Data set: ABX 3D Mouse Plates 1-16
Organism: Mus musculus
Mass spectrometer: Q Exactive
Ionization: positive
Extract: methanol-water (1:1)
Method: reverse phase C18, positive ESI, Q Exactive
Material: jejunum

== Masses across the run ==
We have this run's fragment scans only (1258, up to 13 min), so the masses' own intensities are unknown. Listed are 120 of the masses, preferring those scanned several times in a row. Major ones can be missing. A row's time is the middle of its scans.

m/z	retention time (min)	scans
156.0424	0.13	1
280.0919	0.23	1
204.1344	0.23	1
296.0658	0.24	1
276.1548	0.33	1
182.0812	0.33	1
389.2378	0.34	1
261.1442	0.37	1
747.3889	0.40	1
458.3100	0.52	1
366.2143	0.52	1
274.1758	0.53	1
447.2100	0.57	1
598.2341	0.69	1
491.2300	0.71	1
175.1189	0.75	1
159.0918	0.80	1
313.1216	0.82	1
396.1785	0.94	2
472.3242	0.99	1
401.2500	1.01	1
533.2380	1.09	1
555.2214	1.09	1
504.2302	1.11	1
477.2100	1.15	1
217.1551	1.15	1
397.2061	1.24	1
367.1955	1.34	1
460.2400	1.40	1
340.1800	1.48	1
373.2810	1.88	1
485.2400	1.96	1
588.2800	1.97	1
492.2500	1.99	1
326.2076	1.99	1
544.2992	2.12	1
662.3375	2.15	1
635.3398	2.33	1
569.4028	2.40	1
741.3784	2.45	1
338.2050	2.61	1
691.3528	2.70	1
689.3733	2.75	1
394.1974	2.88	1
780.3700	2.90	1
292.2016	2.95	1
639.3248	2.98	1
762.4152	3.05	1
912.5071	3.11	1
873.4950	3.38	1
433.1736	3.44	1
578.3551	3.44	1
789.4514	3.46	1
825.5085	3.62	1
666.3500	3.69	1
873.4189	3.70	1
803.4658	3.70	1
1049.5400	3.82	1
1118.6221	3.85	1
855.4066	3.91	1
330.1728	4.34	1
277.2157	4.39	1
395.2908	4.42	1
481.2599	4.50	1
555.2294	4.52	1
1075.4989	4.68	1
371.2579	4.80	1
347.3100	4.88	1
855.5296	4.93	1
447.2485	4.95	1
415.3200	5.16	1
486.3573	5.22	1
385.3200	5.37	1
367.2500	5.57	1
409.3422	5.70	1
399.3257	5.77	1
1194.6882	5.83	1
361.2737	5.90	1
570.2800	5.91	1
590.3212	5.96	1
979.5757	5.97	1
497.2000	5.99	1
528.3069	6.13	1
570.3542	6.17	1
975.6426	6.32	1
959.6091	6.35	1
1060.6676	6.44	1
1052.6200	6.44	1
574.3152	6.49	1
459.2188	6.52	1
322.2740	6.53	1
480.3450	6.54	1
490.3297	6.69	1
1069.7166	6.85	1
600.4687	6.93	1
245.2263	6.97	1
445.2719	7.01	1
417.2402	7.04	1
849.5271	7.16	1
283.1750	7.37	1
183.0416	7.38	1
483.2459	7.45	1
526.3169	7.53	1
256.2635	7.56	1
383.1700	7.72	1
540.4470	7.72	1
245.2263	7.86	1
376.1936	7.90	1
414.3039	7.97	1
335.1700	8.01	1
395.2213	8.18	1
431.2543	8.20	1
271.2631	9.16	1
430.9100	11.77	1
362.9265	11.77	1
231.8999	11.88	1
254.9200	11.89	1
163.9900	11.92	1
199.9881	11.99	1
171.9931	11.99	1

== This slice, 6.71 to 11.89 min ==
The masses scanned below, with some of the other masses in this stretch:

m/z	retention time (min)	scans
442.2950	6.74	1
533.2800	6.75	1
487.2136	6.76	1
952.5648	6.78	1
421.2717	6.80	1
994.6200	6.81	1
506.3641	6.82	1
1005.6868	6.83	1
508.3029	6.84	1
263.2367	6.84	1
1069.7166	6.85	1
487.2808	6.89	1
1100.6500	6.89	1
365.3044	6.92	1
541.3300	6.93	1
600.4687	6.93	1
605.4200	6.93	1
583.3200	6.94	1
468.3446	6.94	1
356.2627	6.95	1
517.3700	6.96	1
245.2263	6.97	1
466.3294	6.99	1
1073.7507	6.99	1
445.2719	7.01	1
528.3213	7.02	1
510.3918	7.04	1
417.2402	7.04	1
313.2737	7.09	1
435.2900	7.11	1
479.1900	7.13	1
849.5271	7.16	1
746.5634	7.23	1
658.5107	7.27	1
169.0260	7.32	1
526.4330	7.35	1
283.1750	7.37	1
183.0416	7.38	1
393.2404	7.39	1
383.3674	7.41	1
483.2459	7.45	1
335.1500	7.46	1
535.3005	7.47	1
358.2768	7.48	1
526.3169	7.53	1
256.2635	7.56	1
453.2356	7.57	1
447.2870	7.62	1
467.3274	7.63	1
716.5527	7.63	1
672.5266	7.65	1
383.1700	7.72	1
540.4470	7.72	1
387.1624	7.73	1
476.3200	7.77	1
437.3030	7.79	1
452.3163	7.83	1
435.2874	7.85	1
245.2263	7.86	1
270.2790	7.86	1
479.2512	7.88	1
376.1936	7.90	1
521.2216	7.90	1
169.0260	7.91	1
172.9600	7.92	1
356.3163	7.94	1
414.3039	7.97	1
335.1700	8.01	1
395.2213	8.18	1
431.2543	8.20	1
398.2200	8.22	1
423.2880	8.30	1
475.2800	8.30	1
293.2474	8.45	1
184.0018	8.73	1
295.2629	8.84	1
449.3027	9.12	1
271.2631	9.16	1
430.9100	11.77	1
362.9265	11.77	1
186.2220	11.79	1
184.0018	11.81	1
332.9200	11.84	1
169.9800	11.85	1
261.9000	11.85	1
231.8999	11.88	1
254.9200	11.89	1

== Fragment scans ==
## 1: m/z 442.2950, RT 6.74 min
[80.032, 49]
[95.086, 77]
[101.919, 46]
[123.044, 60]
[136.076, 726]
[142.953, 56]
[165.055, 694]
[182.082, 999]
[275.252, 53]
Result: C27H40NO4+; most likely C27H39NO4 as [M+H]+. No structure assigned. Likely class: Carboxylic acids and derivatives.
Peak formulas, by exact mass:
- 182.082: C9H12NO3+
- 165.055: C9H9O3+
- 136.076: C8H10NO+
- 123.044: C7H7O2+
- 95.086: C7H11+

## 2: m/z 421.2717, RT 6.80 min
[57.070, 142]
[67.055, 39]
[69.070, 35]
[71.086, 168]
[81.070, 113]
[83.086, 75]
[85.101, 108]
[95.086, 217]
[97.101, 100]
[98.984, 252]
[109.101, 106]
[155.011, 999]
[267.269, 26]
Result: Tentative composition C21H42O6P+. Likely class: Glycerophospholipids.
Peak formulas, by exact mass:
- 155.011: C3H8O5P+
- 109.101: C8H13+
- 98.984: H4O4P+
- 97.101: C7H13+
- 95.086: C7H11+
- 85.101: C6H13+
- 83.086: C6H11+
- 81.070: C6H9+
- 71.086: C5H11+
- 57.070: C4H9+
Ranked candidates for C21H41O6P [M+H]+:
- CPA(18:0/0:0), CCCCCCCCCCCCCCCCCC(=O)OCC1COP(=O)(O)O1 0.41
- not listed 0.59

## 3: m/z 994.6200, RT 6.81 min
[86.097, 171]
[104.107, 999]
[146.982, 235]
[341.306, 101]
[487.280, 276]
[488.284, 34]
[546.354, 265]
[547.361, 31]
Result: Small ions: 104.107 C5H14NO+, 86.097 C5H12N+. Often a marker: 104.107 (choline), 86.097 (leucine or isoleucine immonium); isomers are possible. No formula scored well. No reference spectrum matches.

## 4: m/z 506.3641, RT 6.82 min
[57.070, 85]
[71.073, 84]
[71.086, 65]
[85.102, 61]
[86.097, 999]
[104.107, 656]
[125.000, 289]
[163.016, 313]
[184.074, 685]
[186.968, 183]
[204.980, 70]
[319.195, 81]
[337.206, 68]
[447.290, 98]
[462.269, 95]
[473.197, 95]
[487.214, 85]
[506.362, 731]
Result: Small ions: 104.107 C5H14NO+, 86.097 C5H12N+, 85.102 C6H13+, 71.086 C5H11+, 57.070 C4H9+. Often a marker: 104.107 (choline); isomers are possible. No formula scored well. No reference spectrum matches.

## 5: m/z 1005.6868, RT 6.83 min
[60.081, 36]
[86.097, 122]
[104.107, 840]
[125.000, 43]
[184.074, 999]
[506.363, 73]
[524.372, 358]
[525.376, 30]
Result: Small ions: 104.107 C5H14NO+, 86.097 C5H12N+. Often a marker: 104.107 (choline); isomers are possible. No formula scored well. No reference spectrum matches.

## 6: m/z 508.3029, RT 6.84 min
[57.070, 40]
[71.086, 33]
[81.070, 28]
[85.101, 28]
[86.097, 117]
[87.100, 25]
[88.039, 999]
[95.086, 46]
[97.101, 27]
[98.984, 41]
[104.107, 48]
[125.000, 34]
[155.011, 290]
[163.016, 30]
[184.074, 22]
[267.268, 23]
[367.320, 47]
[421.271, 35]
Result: Tentative composition C24H47NO8P+. Likely class: Glycerophospholipids.
Peak formulas, by exact mass:
- 367.320: C23H43O3+
- 155.011: C3H8O5P+
- 104.107: C5H14NO+
- 98.984: H4O4P+
- 95.086: C7H11+
- 88.039: C3H6NO2+
- 86.097: C5H12N+

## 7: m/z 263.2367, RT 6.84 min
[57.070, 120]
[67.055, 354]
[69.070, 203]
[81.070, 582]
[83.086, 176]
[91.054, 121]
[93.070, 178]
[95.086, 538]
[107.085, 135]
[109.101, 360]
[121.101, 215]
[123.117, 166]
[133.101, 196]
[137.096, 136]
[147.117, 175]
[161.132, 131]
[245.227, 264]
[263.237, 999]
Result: Ion formula C18H31O+; adduct and structure open. Likely class: Fatty Acyls.
Peak formulas, by exact mass:
- 263.237: C18H31O+ precursor
- 245.227: C18H29+
- 161.132: C12H17+
- 147.117: C11H15+
- 137.096: C9H13O+
- 133.101: C10H13+
- 123.117: C9H15+
- 121.101: C9H13+
- 109.101: C8H13+
- 107.085: C8H11+
- 95.086: C7H11+
- 93.070: C7H9+
- 91.054: C7H7+
- 83.086: C6H11+
- 81.070: C6H9+
- 69.070: C5H9+
- 67.055: C5H7+
- 57.070: C4H9+

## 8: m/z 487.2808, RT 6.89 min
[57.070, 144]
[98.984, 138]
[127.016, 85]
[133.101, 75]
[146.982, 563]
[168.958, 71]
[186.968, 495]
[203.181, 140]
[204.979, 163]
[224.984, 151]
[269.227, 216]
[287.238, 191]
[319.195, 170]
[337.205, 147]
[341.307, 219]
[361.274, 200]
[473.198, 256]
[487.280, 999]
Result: C23H45NaO7P+; most likely C23H45O7P as [M+Na]+. No structure assigned. This scan alone may not settle the call.
Peak formulas, by exact mass:
- 487.280: C23H45NaO7P+ precursor
- 341.307: C21H41O3+
- 287.238: C20H31O+
- 269.227: C20H29+
- 203.181: C15H23+
- 146.982: C2H5NaO4P+
- 133.101: C10H13+
- 57.070: C4H9+
Ranked candidates for C23H45O7P [M+Na]+:
- CCCCCCCCCCCCCCCCCC(=O)OCC(O)COP1(=O)OCCO1 (in silico) 0.09
- C=COP(=O)(O)OCC(CO)OC(=O)CCCCCCCCCCCCCCCCC 0.06
- not listed 0.85

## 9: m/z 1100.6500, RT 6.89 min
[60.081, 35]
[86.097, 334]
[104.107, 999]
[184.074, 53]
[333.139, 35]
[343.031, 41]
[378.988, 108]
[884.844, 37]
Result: Small ions: 104.107 C5H14NO+, 86.097 C5H12N+. Often a marker: 104.107 (choline); isomers are possible. No formula scored well. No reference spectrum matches.

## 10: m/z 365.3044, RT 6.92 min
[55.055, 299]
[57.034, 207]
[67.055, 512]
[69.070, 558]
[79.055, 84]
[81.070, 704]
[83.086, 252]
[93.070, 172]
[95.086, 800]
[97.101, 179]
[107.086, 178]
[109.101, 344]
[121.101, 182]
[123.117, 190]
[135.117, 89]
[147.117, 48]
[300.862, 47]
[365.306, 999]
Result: Tentative composition C23H41O3+.
Peak formulas, by exact mass:
- 365.306: C23H41O3+ precursor
- 147.117: C11H15+
- 135.117: C10H15+
- 123.117: C9H15+
- 121.101: C9H13+
- 109.101: C8H13+
- 107.086: C8H11+
- 97.101: C7H13+
- 95.086: C7H11+
- 93.070: C7H9+
- 83.086: C6H11+
- 81.070: C6H9+
- 79.055: C6H7+
- 69.070: C5H9+
- 67.055: C5H7+
- 57.034: C3H5O+
- 55.055: C4H7+

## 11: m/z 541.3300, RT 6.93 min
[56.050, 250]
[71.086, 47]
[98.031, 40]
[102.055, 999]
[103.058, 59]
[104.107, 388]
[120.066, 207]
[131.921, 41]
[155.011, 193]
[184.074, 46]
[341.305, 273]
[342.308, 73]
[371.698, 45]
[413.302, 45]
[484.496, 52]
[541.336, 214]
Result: Tentative composition C28H49N2O6S+.
Peak formulas, by exact mass:
- 541.336: C28H49N2O6S+ precursor
- 413.302: C22H41N2O5+
- 341.305: C21H41O3+
- 120.066: C4H10NO3+
- 104.107: C5H14NO+
- 102.055: C4H8NO2+
- 71.086: C5H11+
- 56.050: C3H6N+
Ranked candidates for C28H48N2O6S [M+H]+:
- CC(=O)NCC(C)(O)C(=O)OC1CC2CCC1(CS(=O)(=O)N(C1CCCCC1)C1CCCCC1)C2(C)C 0.12
- CCCCCC=CCC=CCCCCCCCC(=O)NC(CCC(=O)O)C(=O)NC(CCSC)C(=O)O (in silico) 0.03
- not listed 0.85

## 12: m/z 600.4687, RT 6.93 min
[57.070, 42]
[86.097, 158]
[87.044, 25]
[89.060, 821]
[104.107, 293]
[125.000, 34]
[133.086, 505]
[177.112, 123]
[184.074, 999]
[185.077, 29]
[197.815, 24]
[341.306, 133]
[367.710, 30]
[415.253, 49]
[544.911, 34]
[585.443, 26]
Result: Small ions: 133.086 C6H13O3+, 104.107 C5H14NO+, 89.060 C4H9O2+, 86.097 C5H12N+. Often a marker: 133.086 (polyethylene glycol unit), 104.107 (choline), 89.060 (polyethylene glycol unit); isomers are possible. No formula scored well. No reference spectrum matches.

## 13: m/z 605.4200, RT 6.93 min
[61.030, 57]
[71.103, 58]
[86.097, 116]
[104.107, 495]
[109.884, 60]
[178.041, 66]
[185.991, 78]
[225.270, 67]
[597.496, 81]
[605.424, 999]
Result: Tentative composition C35H58N4NaOS+. This scan alone may not settle the call.
Peak formulas, by exact mass:
- 605.424: C35H58N4NaOS+ precursor
- 104.107: C5H14NO+
- 86.097: C5H12N+

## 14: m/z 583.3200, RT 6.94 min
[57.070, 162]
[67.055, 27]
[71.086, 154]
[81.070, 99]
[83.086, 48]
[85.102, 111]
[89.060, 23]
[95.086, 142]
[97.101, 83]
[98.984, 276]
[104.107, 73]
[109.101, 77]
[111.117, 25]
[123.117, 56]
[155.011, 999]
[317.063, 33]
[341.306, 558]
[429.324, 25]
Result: Small ions: 123.117 C9H15+, 109.101 C8H13+, 104.107 C5H14NO+, 97.101 C7H13+, 95.086 C7H11+, 85.102 C6H13+, 81.070 C6H9+, 71.086 C5H11+, 57.070 C4H9+. No formula scored well. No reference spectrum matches.

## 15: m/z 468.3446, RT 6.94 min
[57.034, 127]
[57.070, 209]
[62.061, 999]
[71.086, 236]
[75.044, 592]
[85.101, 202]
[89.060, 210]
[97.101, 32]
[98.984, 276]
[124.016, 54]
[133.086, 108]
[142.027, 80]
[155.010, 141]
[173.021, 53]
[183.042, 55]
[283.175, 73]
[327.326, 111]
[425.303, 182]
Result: Probably LPE O-18:0, C23H50NO6P, as [M+H]+.
Peak formulas, by exact mass:
- 425.303: C21H46O6P+
- 327.326: C21H43O2+
- 183.042: C5H12O5P+
- 173.021: C3H10O6P+
- 155.010: C3H8O5P+
- 142.027: C2H9NO4P+
- 124.016: C2H7NO3P+
- 98.984: H4O4P+
- 85.101: C6H13+
- 75.044: C3H7O2+
- 71.086: C5H11+
- 62.061: C2H8NO+
- 57.070: C4H9+
- 57.034: C3H5O+

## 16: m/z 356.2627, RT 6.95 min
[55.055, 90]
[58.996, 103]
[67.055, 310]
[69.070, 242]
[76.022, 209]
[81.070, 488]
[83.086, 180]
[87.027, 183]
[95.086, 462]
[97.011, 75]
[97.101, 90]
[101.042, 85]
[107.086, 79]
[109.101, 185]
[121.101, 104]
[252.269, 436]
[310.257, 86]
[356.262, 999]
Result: Tentative composition C20H38NO2S+.
Peak formulas, by exact mass:
- 356.262: C20H38NO2S+ precursor
- 310.257: C19H36NS+
- 252.269: C17H34N+
- 121.101: C9H13+
- 109.101: C8H13+
- 107.086: C8H11+
- 101.042: C5H9S+
- 97.101: C7H13+
- 97.011: C5H5S+
- 95.086: C7H11+
- 87.027: C4H7S+
- 83.086: C6H11+
- 81.070: C6H9+
- 76.022: C2H6NS+
- 69.070: C5H9+
- 67.055: C5H7+
- 58.996: C2H3S+
- 55.055: C4H7+
Ranked candidates for C20H37NO2S [M+H]+:
- CCCCCCCCC=CCCCCCCC1NC(C(=O)O)CS1 (in silico) 0.20
- not listed 0.80

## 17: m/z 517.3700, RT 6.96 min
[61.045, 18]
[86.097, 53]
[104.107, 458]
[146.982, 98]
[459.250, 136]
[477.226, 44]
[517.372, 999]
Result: Small ions: 104.107 C5H14NO+, 86.097 C5H12N+. Often a marker: 104.107 (choline); isomers are possible. No formula scored well. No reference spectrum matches.

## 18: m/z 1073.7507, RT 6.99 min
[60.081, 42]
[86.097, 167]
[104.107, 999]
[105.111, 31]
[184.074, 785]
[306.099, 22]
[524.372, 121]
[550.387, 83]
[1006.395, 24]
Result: Small ions: 104.107 C5H14NO+, 86.097 C5H12N+. Often a marker: 104.107 (choline); isomers are possible. No formula scored well. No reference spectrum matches.

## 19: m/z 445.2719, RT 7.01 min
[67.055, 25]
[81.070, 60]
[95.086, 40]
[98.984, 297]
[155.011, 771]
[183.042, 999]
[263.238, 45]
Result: Tentative formulas, best first: C23H42O6P+, score 0.66. The first would be C23H41O6P as [M+H]+. Assuming C23H42O6P+: fragment formulas: 263.238 C18H31O+, 183.042 C5H12O5P+, 155.011 C3H8O5P+, 98.984 H4O4P+, 95.086 C7H11+, 81.070 C6H9+. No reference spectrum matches.

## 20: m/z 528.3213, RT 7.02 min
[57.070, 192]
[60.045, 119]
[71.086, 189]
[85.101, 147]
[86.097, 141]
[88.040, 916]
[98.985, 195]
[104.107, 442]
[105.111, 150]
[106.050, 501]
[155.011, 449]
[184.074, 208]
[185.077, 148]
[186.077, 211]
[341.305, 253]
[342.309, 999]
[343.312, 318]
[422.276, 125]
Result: Small ions: 106.050 C3H8NO3+, 104.107 C5H14NO+, 88.040 C3H6NO2+, 86.097 C5H12N+, 85.101 C6H13+, 71.086 C5H11+, 60.045 C2H6NO+, 57.070 C4H9+. Often a marker: 104.107 (choline); isomers are possible. No formula scored well. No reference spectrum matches.

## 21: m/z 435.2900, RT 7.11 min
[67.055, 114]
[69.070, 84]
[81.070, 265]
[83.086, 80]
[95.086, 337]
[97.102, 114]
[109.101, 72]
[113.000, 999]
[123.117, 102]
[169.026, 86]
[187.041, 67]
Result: Small ions: 123.117 C9H15+, 109.101 C8H13+, 97.102 C7H13+, 95.086 C7H11+, 83.086 C6H11+, 81.070 C6H9+, 69.070 C5H9+, 67.055 C5H7+. No formula scored well. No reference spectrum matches.

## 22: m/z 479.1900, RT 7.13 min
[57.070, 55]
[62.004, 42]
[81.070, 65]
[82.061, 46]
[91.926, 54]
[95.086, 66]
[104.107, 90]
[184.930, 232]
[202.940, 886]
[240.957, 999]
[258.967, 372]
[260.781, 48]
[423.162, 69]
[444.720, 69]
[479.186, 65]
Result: Small ions: 104.107 C5H14NO+, 95.086 C7H11+, 81.070 C6H9+, 57.070 C4H9+. No formula scored well. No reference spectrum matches.

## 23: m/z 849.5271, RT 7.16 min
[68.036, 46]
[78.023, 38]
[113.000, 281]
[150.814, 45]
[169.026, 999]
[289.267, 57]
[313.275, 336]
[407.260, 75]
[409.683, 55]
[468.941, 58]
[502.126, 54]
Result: Tentative composition C40H83O14P2+.
Peak formulas, by exact mass:
- 407.260: C27H35O3+
- 313.275: C19H37O3+
- 169.026: C4H10O5P+
- 113.000: CH6O4P+

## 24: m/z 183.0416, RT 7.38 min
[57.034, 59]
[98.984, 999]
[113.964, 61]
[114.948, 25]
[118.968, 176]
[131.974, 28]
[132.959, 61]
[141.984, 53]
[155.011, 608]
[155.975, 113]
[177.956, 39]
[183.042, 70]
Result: C5H12O5P+; most likely C5H11O5P as [M+H]+. No structure assigned. Likely class: Organic phosphoric acids and derivatives.
Peak formulas, by exact mass:
- 183.042: C5H12O5P+ precursor
- 155.011: C3H8O5P+
- 98.984: H4O4P+
- 57.034: C3H5O+
Ranked candidates for C5H11O5P [M+H]+:
- ethyl oxiran-2-ylmethyl hydrogen phosphate, CCOP(=O)(O)OCC1CO1 0.20
- CCOP1(=O)OCC(CO)O1 (in silico) 0.09
- CCOP1(=O)OCC(O)CO1 (in silico) 0.03
- not listed 0.68

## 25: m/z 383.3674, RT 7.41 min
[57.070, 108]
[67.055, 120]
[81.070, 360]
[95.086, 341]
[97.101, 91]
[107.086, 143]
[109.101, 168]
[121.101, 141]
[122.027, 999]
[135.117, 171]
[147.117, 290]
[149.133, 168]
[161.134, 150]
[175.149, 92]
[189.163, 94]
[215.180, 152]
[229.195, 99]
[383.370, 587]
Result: Tentative composition C28H47+. Likely class: Steroids and steroid derivatives.
Peak formulas, by exact mass:
- 383.370: C28H47+ precursor
- 229.195: C17H25+
- 215.180: C16H23+
- 189.163: C14H21+
- 175.149: C13H19+
- 161.134: C12H17+
- 149.133: C11H17+
- 147.117: C11H15+
- 135.117: C10H15+
- 121.101: C9H13+
- 109.101: C8H13+
- 107.086: C8H11+
- 97.101: C7H13+
- 95.086: C7H11+
- 81.070: C6H9+
- 67.055: C5H7+
- 57.070: C4H9+

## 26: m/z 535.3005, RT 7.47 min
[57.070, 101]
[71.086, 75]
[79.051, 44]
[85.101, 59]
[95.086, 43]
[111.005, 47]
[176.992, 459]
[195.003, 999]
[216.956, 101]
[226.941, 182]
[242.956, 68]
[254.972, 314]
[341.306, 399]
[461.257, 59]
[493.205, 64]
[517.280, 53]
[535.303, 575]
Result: Probably LPG 18:0, C24H49O9P, as [M+Na]+.
Peak formulas, by exact mass:
- 535.303: C24H49NaO9P+ precursor
- 341.306: C21H41O3+
- 195.003: C3H9NaO6P+
- 176.992: C3H7NaO5P+
- 111.005: C3H4NaO3+
- 95.086: C7H11+
- 85.101: C6H13+
- 71.086: C5H11+
- 57.070: C4H9+

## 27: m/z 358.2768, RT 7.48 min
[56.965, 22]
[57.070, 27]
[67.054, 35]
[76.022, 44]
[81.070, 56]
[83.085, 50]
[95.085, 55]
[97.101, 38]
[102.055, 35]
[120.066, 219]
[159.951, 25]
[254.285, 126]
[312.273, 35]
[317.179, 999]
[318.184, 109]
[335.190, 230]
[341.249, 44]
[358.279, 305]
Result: Small ions: 120.066 C4H10NO3+, 95.085 C7H11+, 81.070 C6H9+. No formula scored well. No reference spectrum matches.

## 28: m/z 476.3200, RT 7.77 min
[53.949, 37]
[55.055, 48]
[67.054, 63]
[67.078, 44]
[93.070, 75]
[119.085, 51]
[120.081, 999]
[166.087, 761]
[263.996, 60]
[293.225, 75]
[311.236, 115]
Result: Small ions: 120.081 C8H10N+, 119.085 C9H11+, 93.070 C7H9+, 67.054 C5H7+. Often a marker: 120.081 (phenylalanine immonium); isomers are possible. Tentative formulas, best first: C24H46NO8+, score 0.26; C28H46NO3S+, score 0.16. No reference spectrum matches.

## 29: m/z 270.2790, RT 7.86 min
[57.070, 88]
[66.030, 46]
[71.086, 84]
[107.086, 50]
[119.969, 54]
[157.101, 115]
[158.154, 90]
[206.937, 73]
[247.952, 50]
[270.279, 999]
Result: Tentative composition C17H36NO+.

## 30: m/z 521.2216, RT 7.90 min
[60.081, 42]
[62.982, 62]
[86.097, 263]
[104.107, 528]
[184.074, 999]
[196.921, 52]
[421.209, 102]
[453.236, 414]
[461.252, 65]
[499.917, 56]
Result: Small ions: 104.107 C5H14NO+, 86.097 C5H12N+. Often a marker: 104.107 (choline); isomers are possible. No formula scored well. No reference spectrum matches.

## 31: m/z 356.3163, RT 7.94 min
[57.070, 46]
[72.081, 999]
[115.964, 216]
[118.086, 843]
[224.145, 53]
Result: C21H42NO3+; most likely C21H41NO3 as [M+H]+. No structure assigned. Likely class: Carboxylic acids and derivatives.
Peak formulas, by exact mass:
- 118.086: C5H12NO2+
- 72.081: C4H10N+
- 57.070: C4H9+

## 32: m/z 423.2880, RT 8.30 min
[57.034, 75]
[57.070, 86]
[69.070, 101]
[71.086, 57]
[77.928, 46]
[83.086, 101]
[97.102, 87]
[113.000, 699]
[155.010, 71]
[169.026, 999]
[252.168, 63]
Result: Small ions: 97.102 C7H13+, 83.086 C6H11+, 69.070 C5H9+, 57.070 C4H9+, 57.034 C3H5O+. Tentative formulas, best first: C21H44O6P+, score 0.24. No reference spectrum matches.

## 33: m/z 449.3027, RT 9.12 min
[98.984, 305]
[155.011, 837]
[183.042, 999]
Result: Tentative formulas, best first: C23H46O6P+, score 0.71. The first would be C23H45O6P as [M+H]+. Assuming C23H46O6P+: assigned ions: 183.042 C5H12O5P+, 155.011 C3H8O5P+, 98.984 H4O4P+. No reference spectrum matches.

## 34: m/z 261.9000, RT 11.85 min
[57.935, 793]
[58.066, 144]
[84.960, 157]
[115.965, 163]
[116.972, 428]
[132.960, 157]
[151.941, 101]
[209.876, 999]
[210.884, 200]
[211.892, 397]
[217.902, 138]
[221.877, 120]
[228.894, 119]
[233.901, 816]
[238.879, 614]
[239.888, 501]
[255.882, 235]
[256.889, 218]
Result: Likely inorganic or metal-containing ion.

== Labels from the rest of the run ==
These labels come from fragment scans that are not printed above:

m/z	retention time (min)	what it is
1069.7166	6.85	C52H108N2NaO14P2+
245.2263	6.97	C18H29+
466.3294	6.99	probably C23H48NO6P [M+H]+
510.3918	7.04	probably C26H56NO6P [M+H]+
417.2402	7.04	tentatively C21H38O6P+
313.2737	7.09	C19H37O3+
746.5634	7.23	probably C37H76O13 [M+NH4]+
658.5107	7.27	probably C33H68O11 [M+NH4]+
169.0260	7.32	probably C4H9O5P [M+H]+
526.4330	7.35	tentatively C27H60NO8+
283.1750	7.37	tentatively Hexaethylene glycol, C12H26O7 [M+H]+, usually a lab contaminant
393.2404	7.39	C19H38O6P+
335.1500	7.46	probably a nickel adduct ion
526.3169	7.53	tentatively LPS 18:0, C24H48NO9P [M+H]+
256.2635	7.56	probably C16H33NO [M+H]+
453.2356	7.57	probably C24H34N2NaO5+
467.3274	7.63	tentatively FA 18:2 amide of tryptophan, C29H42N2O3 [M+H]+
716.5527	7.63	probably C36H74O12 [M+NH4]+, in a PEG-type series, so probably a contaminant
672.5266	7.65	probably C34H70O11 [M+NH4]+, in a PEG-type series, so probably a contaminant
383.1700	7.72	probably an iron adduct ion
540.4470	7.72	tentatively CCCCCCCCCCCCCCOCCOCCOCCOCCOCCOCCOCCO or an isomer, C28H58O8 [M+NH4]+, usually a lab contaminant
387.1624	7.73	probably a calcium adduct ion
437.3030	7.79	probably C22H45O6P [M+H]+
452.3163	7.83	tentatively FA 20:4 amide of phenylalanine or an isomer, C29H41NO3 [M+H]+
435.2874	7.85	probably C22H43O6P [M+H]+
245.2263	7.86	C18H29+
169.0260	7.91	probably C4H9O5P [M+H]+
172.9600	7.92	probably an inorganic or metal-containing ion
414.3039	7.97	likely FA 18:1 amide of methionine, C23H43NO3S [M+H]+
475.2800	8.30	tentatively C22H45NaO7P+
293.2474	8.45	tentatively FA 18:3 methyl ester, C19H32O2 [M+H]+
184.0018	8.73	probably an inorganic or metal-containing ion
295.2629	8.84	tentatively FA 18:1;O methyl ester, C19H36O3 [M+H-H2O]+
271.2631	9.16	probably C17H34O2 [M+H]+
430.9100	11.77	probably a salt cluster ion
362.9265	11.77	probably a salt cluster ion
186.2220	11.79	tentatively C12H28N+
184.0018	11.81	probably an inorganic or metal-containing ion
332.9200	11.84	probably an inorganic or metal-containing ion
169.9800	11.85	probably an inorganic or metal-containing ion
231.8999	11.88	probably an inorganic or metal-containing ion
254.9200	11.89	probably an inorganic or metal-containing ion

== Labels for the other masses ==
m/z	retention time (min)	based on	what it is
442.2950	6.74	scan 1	probably C27H39NO4 [M+H]+
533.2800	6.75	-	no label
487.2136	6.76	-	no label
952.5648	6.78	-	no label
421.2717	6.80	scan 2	tentatively C21H42O6P+
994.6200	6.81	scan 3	no label
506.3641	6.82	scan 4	no label
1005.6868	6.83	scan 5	no label
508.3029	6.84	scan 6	tentatively C24H47NO8P+
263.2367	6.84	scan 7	C18H31O+
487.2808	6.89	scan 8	probably C23H45O7P [M+Na]+
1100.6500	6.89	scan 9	no label
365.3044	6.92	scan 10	tentatively C23H41O3+
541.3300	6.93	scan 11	tentatively C28H49N2O6S+
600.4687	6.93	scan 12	no label
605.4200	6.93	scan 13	tentatively C35H58N4NaOS+
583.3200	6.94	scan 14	no label
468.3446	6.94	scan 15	likely LPE O-18:0, C23H50NO6P [M+H]+
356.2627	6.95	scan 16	tentatively C20H38NO2S+
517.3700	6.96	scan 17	no label
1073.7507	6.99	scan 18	no label
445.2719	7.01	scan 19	no label
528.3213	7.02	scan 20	no label
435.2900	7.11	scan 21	no label
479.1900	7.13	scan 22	no label
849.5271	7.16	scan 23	tentatively C40H83O14P2+
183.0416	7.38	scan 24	probably C5H11O5P [M+H]+
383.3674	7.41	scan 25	tentatively C28H47+
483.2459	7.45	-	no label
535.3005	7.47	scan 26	likely LPG 18:0, C24H49O9P [M+Na]+
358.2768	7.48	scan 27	no label
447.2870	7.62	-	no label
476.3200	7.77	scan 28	no label
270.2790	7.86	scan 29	tentatively C17H36NO+
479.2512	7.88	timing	probably [M+2Na-H]+ of the molecule that gives 435.2874 (C22H43O6P)
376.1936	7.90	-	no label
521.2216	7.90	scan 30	no label
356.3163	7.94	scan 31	probably C21H41NO3 [M+H]+
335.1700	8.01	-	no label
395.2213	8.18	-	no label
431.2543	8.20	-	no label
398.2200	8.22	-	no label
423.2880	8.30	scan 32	no label
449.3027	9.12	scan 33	no label
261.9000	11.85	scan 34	probably an inorganic or metal-containing ion

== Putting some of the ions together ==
- At 7.85 min, 2 masses probably come from one molecule, C22H43O6P: 435.2874 [M+H]+ and 479.2512 [M+2Na-H]+.